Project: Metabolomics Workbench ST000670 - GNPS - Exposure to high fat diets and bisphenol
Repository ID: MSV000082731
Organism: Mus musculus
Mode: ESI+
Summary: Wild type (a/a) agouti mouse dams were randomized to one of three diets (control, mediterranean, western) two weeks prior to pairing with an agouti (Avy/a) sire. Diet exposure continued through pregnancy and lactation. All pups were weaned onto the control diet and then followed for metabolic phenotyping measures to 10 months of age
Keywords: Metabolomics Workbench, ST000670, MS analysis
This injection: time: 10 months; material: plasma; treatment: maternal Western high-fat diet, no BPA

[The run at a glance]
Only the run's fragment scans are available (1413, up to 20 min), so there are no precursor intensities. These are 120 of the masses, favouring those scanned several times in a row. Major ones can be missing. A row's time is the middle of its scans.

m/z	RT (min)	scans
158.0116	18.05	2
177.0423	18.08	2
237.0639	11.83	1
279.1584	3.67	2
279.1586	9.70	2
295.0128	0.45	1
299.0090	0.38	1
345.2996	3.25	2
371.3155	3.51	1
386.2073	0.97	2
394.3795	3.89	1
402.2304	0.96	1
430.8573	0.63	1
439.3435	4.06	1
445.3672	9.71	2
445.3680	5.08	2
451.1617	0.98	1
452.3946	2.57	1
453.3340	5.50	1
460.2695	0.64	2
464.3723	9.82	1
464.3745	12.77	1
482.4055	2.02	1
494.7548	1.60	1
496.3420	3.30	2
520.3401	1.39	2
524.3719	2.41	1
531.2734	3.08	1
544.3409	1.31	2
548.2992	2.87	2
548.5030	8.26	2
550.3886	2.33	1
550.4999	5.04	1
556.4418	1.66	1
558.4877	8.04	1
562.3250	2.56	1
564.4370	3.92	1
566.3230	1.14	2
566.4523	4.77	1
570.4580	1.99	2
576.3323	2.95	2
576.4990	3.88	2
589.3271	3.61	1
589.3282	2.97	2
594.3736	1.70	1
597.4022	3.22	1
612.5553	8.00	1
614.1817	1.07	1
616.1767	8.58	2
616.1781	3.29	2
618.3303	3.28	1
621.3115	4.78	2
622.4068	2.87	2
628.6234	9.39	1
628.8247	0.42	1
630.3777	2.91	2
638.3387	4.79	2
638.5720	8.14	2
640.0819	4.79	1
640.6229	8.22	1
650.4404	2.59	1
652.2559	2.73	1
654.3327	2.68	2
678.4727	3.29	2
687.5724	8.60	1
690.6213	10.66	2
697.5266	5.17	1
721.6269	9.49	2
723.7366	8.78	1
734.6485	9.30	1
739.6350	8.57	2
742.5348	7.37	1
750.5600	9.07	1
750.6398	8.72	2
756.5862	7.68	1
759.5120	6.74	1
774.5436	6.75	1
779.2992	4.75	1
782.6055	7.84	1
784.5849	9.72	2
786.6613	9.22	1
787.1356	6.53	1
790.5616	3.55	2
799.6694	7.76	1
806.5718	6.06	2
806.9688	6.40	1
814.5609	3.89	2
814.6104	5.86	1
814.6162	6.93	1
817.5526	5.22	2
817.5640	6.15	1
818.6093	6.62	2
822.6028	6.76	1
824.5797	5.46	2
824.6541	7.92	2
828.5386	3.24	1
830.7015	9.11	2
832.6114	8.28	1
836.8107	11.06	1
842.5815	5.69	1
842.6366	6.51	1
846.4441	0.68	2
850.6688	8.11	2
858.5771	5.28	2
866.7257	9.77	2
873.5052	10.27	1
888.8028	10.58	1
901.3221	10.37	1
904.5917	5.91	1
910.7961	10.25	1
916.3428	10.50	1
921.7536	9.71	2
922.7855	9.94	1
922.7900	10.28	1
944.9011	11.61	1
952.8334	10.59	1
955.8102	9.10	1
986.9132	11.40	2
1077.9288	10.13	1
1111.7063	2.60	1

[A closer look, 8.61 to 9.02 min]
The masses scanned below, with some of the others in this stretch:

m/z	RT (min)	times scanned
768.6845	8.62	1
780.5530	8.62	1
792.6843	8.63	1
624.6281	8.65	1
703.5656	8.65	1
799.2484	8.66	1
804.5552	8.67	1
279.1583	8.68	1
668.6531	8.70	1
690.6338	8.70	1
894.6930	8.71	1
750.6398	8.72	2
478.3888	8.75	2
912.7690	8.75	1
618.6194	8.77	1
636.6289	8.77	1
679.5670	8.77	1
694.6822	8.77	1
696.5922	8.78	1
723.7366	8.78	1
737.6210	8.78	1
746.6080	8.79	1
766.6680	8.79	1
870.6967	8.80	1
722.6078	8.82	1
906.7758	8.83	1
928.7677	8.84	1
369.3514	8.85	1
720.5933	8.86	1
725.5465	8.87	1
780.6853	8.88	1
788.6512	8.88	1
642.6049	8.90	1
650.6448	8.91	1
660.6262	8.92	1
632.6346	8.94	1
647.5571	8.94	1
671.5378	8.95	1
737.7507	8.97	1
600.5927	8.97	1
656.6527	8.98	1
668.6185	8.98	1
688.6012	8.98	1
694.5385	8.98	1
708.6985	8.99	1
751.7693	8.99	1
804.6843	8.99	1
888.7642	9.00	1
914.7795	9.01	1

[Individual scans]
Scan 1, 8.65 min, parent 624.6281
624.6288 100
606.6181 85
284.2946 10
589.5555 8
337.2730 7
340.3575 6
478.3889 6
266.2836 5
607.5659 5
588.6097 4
[M+H]+ of Cer 40:0;O2, C40H81NO3; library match, given at the level the spectrum supports.
Peak formulas, by exact mass:
  624.6288: precursor
  606.6181: C40H80NO2+ (loss of H2O)
  588.6097: C40H78NO+ (loss of 2 H2O)
  340.3575: C22H46NO+
  284.2946: C18H38NO+
  266.2836: C18H36N+

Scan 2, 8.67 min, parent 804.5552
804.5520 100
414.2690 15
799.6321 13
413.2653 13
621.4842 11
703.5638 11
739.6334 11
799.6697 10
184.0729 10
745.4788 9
Ion formula probably C44H80NNaO8P+. This ion alone may not settle the call.

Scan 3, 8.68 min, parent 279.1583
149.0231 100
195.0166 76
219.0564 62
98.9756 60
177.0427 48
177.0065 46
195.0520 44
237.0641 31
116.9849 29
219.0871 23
Likely formula C16H22O4 ([M+H]+, ion C16H23O4+). Much of the strong signal is not assigned to this ion.

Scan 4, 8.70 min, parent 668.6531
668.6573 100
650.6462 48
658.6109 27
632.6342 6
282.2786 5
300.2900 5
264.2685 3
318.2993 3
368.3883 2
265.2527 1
Tentatively the lipid Cer 42:0;O3 (C42H85NO4, [M+H]+). Estimated probability 0.64.
Peak formulas, by exact mass:
  668.6573: precursor
  650.6462: C42H84NO3+ (loss of H2O)
  632.6342: C42H82NO2+ (loss of 2 H2O)
  368.3883: C24H50NO+
  318.2993: C18H40NO3+
  300.2900: C18H38NO2+
  282.2786: C18H36NO+
  264.2685: C18H34N+

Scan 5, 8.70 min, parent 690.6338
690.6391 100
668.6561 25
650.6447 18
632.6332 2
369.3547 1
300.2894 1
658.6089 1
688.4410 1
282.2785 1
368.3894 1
Comes out with scan 4, and the two masses fit one molecule, C42H85NO4, as [M+H]+ there and [M+Na]+ here. The ion is then C42H85NNaO4+.

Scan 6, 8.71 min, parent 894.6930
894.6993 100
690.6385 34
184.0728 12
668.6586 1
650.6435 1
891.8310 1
Tentatively the lipid PC 44:4 (C52H96NO8P, [M+H]+). A better scan would help confirm this. Estimated probability 0.66.
Peak formulas, by exact mass:
  894.6993: precursor
  690.6385: C44H84NO4+
  184.0728: C5H15NO4P+

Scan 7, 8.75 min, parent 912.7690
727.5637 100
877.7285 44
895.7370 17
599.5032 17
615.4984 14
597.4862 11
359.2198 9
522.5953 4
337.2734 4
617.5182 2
Composition C57H102NO7+; not identified further. Estimated probability 0.92. Class: Glycerolipids. A better scan would help confirm this.
Peak formulas, by exact mass:
  895.7370: C57H99O7+ (loss of NH3)
  877.7285: C57H97O6+ (loss of H2O + NH3)
  615.4984: C39H67O5+
  599.5032: C39H67O4+
  597.4862: C39H65O4+
  359.2198: C22H31O4+

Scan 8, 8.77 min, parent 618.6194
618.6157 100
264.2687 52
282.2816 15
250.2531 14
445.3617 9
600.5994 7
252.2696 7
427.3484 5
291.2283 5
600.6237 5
Composition C41H80NO2+; not identified further. Estimated probability 1.00.
Peak formulas, by exact mass:
  618.6157: precursor
  282.2816: C18H36NO+
  264.2687: C18H34N+
  252.2696: C17H34N+
  250.2531: C17H32N+

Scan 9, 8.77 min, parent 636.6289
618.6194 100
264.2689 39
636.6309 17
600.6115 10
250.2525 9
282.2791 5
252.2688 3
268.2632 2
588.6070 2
Lipid: Cer 18:1;O2/23:0 (C41H81NO3, [M+H]+).
Peak formulas, by exact mass:
  636.6309: precursor
  618.6194: C41H80NO2+ (loss of H2O)
  600.6115: C41H78NO+ (loss of 2 H2O)
  282.2791: C18H36NO+
  264.2689: C18H34N+
  250.2525: C17H32N+

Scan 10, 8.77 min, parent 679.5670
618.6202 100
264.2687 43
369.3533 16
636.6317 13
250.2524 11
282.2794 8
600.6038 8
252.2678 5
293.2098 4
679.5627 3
Ion formula probably C45H75O4+. A better scan would help confirm this. Much of the strong signal is not assigned to this ion.

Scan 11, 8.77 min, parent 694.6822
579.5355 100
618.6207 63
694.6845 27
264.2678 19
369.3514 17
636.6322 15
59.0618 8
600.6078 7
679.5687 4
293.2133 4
Likely inorganic or metal-containing ion. A better scan would help confirm this. Estimated probability 0.78.

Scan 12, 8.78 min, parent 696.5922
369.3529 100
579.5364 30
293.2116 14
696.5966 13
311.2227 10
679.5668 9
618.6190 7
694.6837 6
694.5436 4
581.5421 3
Likely formula C45H74O4 ([M+NH4]+, ion C45H78NO4+). Estimated probability 0.96.
Peak formulas, by exact mass:
  696.5966: precursor
  679.5668: C45H75O4+ (loss of NH3)
  579.5364: C37H71O4+ (loss of C8H7N)
  369.3529: C27H45+
  311.2227: C18H31O4+
  293.2116: C18H29O3+

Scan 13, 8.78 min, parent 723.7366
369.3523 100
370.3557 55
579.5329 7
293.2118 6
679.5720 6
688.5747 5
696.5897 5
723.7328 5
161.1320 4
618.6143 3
Candidate ion formulas, none certain: C46H95N2O3+ 0.29.

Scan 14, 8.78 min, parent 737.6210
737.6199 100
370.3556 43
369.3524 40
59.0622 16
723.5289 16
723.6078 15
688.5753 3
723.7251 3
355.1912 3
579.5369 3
Ion formula probably C47H81N2O4+. This ion alone may not settle the call. Estimated probability 0.86.
Peak formulas, by exact mass:
  737.6199: precursor
  723.6078: C46H79N2O4+ (loss of CH2)
  579.5369: C37H71O4+ (loss of C10H10N2)
  369.3524: C27H45+
  355.1912: C22H27O4+

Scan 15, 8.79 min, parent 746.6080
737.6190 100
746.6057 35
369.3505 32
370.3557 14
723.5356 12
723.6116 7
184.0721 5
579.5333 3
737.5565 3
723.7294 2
Composition C49H80NO4+; not identified further. A better scan would help confirm this. Much of the strong signal is not assigned to this ion.

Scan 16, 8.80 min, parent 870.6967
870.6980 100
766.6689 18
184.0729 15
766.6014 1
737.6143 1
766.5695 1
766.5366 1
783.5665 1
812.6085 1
[M+H]+ of PC 42:2, C50H96NO8P (rule-based lipid annotation). Only the total of carbons and double bonds is known.
Peak formulas, by exact mass:
  870.6980: precursor
  184.0729: C5H15NO4P+

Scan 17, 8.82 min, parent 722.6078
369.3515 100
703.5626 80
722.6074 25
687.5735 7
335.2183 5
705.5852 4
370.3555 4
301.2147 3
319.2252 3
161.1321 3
Likely formula C47H76O4 ([M+NH4]+, ion C47H80NO4+). Estimated probability 0.86.
Peak formulas, by exact mass:
  722.6074: precursor
  705.5852: C47H77O4+ (loss of NH3)
  687.5735: C47H75O3+ (loss of H2O + NH3)
  369.3515: C27H45+

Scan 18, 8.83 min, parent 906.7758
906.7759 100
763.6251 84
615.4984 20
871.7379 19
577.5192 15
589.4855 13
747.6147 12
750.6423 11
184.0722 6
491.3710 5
Composition C55H104NO8+; not identified further. A better scan would help confirm this. Estimated probability 0.97.
Peak formulas, by exact mass:
  906.7759: precursor
  871.7379: C55H99O7+ (loss of H2O + NH3)
  747.6147: C46H83O7+ (loss of C9H21NO)
  589.4855: C37H65O5+
  577.5192: C37H69O4+

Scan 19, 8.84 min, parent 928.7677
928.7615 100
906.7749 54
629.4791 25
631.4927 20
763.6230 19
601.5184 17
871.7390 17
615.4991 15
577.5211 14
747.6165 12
Ion formula probably C57H102NO8+. Estimated probability 0.90.
Peak formulas, by exact mass:
  928.7615: precursor
  871.7390: C55H99O7+ (loss of C2H3NO)
  747.6165: C46H83O7+ (loss of C11H19NO)
  631.4927: C39H67O6+
  629.4791: C39H65O6+
  615.4991: C39H67O5+
  601.5184: C39H69O4+
  577.5211: C37H69O4+

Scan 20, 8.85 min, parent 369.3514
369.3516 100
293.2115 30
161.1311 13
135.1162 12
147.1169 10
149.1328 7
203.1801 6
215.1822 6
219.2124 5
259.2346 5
Ion formula probably C27H45+. Estimated probability 0.84. Class: Steroids and steroid derivatives. Possibly formed in the source.
Peak formulas, by exact mass:
  369.3516: precursor
  219.2124: C16H27+ (loss of C11H18)
  203.1801: C15H23+ (loss of C12H22)
  161.1311: C12H17+
  149.1328: C11H17+
  147.1169: C11H15+
  135.1162: C10H15+

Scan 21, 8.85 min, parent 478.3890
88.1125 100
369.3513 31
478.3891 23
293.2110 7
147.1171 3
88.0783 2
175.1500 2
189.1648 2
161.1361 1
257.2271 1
Ion formula probably C29H52NO4+. Estimated probability 0.81.
Peak formulas, by exact mass:
  478.3891: precursor
  369.3513: C27H45+ (loss of C2H7NO4)
  293.2110: C18H29O3+ (loss of C11H23NO)
  88.1125: C5H14N+

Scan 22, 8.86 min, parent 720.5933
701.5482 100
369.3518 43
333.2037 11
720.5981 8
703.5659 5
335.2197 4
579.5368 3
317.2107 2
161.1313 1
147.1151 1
Ion formula probably C47H78NO4+. Much of the strong signal is not assigned to this ion.

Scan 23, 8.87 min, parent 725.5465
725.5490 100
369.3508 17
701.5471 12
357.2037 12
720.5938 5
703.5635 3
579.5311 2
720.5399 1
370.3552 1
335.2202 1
[M+Na]+ of C47H74O4; best candidate, uncertain: CCCCCC(O)C=CC1C(=O)C=CC1CC=CCCCC(=O)OC1CCC2(C)C(=CCC3C2CCC2(C)C(C(C)CCCC(C)C)CCC32)C1. This ion alone may not settle the call. Estimated probability 0.62.

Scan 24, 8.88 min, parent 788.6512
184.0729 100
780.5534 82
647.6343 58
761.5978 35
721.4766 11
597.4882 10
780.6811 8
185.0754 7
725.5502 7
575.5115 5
Ion formula probably C45H91NO7P+. Estimated probability 0.85.
Peak formulas, by exact mass:
  647.6343: C43H83O3+ (loss of C2H8NO4P)
  597.4882: C32H70O7P+ (loss of C13H21N)
  184.0729: C5H15NO4P+

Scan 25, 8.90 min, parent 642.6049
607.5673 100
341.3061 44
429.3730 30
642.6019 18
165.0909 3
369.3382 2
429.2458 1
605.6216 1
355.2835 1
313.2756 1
Lipid: DG 18:0_18:0 (C39H76O5, [M+NH4]+).
Peak formulas, by exact mass:
  642.6019: precursor
  607.5673: C39H75O4+ (loss of H2O + NH3)
  341.3061: C21H41O3+

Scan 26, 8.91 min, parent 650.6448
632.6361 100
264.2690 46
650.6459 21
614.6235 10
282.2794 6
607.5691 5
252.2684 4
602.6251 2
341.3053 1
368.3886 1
Fragments are those of a ceramide. Mass fits Cer 18:1;O2/24:0, C42H83NO3, as [M+H]+.
Peak formulas, by exact mass:
  650.6459: precursor
  632.6361: C42H82NO2+ (loss of H2O)
  614.6235: C42H80NO+ (loss of 2 H2O)
  282.2794: C18H36NO+
  264.2690: C18H34N+

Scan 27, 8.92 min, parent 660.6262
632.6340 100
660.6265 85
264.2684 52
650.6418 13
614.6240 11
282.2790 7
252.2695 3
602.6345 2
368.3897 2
Probably Cer 41:0;O2, C41H83NO3, as [M+Na]+. This ion alone may not settle the call. Estimated probability 0.77.
Peak formulas, by exact mass:
  660.6265: precursor
  632.6340: C40H83NNaO2+ (loss of CO)
  614.6240: C40H81NNaO+ (loss of CH2O2)
  282.2790: C18H36NO+

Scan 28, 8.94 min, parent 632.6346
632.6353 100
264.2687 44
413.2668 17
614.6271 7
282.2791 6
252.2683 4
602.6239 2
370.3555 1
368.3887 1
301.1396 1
Comes out with scan 26, and together they fit one molecule, C42H83NO3, as [M+H]+ there and [M+H-H2O]+ here. The ion is then C42H82NO2+.
Peak formulas, by exact mass:
  632.6353: precursor
  614.6271: C42H80NO+ (loss of H2O)
  602.6239: C41H80NO+ (loss of CH2O)
  282.2791: C18H36NO+
  264.2687: C18H34N+
  252.2683: C17H34N+

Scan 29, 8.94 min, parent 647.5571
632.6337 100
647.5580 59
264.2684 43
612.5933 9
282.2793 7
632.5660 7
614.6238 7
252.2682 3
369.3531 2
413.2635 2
Comes out with scan 25, and the two masses fit one molecule, C39H76O5, as [M+NH4]+ there and [M+Na]+ here. So this ion is probably C39H76NaO5+.

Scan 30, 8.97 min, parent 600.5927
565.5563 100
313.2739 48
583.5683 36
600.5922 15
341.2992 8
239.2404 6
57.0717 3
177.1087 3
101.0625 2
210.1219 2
Likely formula C37H74O4 ([M+NH4]+, ion C37H78NO4+). Estimated probability 0.99.
Peak formulas, by exact mass:
  600.5922: precursor
  583.5683: C37H75O4+ (loss of NH3)
  565.5563: C37H73O3+ (loss of H2O + NH3)
  313.2739: C19H37O3+

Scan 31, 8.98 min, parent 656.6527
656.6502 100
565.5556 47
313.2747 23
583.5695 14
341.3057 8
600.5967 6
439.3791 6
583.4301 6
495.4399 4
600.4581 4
Candidate ion formulas, none certain: C41H86NO4+ 0.10.

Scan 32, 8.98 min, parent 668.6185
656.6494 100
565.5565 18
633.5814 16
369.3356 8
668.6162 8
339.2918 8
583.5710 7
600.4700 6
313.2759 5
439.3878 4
Composition C41H82NO5+; not identified further. Much of the strong signal is not assigned to this ion.

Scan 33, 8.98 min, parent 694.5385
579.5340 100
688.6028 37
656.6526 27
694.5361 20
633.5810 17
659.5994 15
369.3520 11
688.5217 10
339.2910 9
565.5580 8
Ion formula probably C37H77NO8P+.

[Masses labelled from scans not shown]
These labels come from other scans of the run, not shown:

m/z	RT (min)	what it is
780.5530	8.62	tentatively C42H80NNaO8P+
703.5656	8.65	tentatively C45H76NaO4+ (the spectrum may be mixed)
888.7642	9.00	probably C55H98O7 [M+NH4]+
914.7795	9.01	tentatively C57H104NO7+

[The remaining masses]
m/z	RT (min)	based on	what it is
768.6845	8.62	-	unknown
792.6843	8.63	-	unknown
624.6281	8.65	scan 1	putatively Cer 40:0;O2, C40H81NO3 [M+H]+
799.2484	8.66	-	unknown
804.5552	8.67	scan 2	tentatively C44H80NNaO8P+
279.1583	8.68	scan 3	probably C16H22O4 [M+H]+ (the spectrum may be mixed)
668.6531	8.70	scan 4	tentatively Cer 42:0;O3, C42H85NO4 [M+H]+
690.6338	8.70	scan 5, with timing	probably [M+Na]+ of the molecule that gives 668.6531 (tentatively Cer 42:0;O3)
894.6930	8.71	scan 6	tentatively PC 44:4, C52H96NO8P [M+H]+
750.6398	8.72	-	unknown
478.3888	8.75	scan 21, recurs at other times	tentatively C29H52NO4+ (perhaps background, or a peak's tail)
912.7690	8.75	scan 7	probably C57H102NO7+
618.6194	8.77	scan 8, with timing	probably [M+H-H2O]+ of the molecule that gives 636.6289 (Cer 18:1;O2/23:0)
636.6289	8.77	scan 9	Cer 18:1;O2/23:0, C41H81NO3 [M+H]+
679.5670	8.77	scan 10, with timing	probably [M+H]+ of the molecule that gives 696.5922 (C45H74O4)
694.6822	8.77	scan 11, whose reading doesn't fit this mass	unknown
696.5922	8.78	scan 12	probably C45H74O4 [M+NH4]+
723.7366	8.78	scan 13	unknown
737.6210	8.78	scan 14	tentatively C47H81N2O4+
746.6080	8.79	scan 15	probably C49H80NO4+ (the spectrum may be mixed)
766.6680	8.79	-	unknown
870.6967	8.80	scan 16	PC 42:2, C50H96NO8P [M+H]+
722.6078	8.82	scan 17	probably C47H76O4 [M+NH4]+
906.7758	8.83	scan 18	probably C55H104NO8+
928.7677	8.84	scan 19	tentatively C57H102NO8+
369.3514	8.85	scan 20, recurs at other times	tentatively C27H45+ (perhaps background, or a peak's tail)
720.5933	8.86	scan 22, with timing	probably [M+NH4]+ of the molecule that gives 725.5465 (C47H74O4)
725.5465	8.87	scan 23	tentatively CCCCCC(O)C=CC1C(=O)C=CC1CC=CCCCC(=O)OC1CCC2(C)C(=CCC3C2CCC2(C)C(C(C)CCCC(C)C)CCC32)C1, C47H74O4 [M+Na]+
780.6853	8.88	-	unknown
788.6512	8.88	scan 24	tentatively C45H91NO7P+
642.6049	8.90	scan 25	DG 18:0_18:0, C39H76O5 [M+NH4]+
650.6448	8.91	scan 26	Cer 18:1;O2/24:0, C42H83NO3 [M+H]+
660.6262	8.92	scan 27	likely Cer 41:0;O2, C41H83NO3 [M+Na]+
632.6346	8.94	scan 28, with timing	probably [M+H-H2O]+ of the molecule that gives 650.6448 (Cer 18:1;O2/24:0)
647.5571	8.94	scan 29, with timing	probably [M+Na]+ of the molecule that gives 642.6049 (DG 18:0_18:0)
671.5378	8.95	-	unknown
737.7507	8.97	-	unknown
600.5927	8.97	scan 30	probably C37H74O4 [M+NH4]+
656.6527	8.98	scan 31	unknown
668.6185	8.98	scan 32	probably C41H82NO5+ (the spectrum may be mixed)
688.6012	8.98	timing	probably [M+K]+ of the molecule that gives 650.6448 (Cer 18:1;O2/24:0)
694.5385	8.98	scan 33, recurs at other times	tentatively C37H77NO8P+ (perhaps background, or a peak's tail)
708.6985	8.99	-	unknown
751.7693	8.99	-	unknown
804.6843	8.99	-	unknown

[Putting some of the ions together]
- At 8.70 min, 2 masses probably come from one molecule, tentatively Cer 42:0;O3 (C42H85NO4): 668.6531 [M+H]+ and 690.6338 [M+Na]+.
- At 8.77 min, 2 masses probably come from one molecule, Cer 18:1;O2/23:0 (C41H81NO3): 636.6289 [M+H]+ and 618.6194 [M+H-H2O]+.
- At 8.78 min, 2 masses probably come from one molecule, C45H74O4: 696.5922 [M+NH4]+ and 679.5670 [M+H]+.
- At 8.87 min, 2 masses probably come from one molecule, tentatively CCCCCC(O)C=CC1C(=O)C=CC1CC=CCCCC(=O)OC1CCC2(C)C(=CCC3C2CCC2(C)C(C(C)CCCC(C)C)CCC32)C1 (C47H74O4): 725.5465 [M+Na]+ and 720.5933 [M+NH4]+.
- At 8.90 min, 2 masses probably come from one molecule, DG 18:0_18:0 (C39H76O5): 642.6049 [M+NH4]+ and 647.5571 [M+Na]+.
- At 8.91 min, 3 masses probably come from one molecule, Cer 18:1;O2/24:0 (C42H83NO3): 650.6448 [M+H]+, 688.6012 [M+K]+ and 632.6346 [M+H-H2O]+.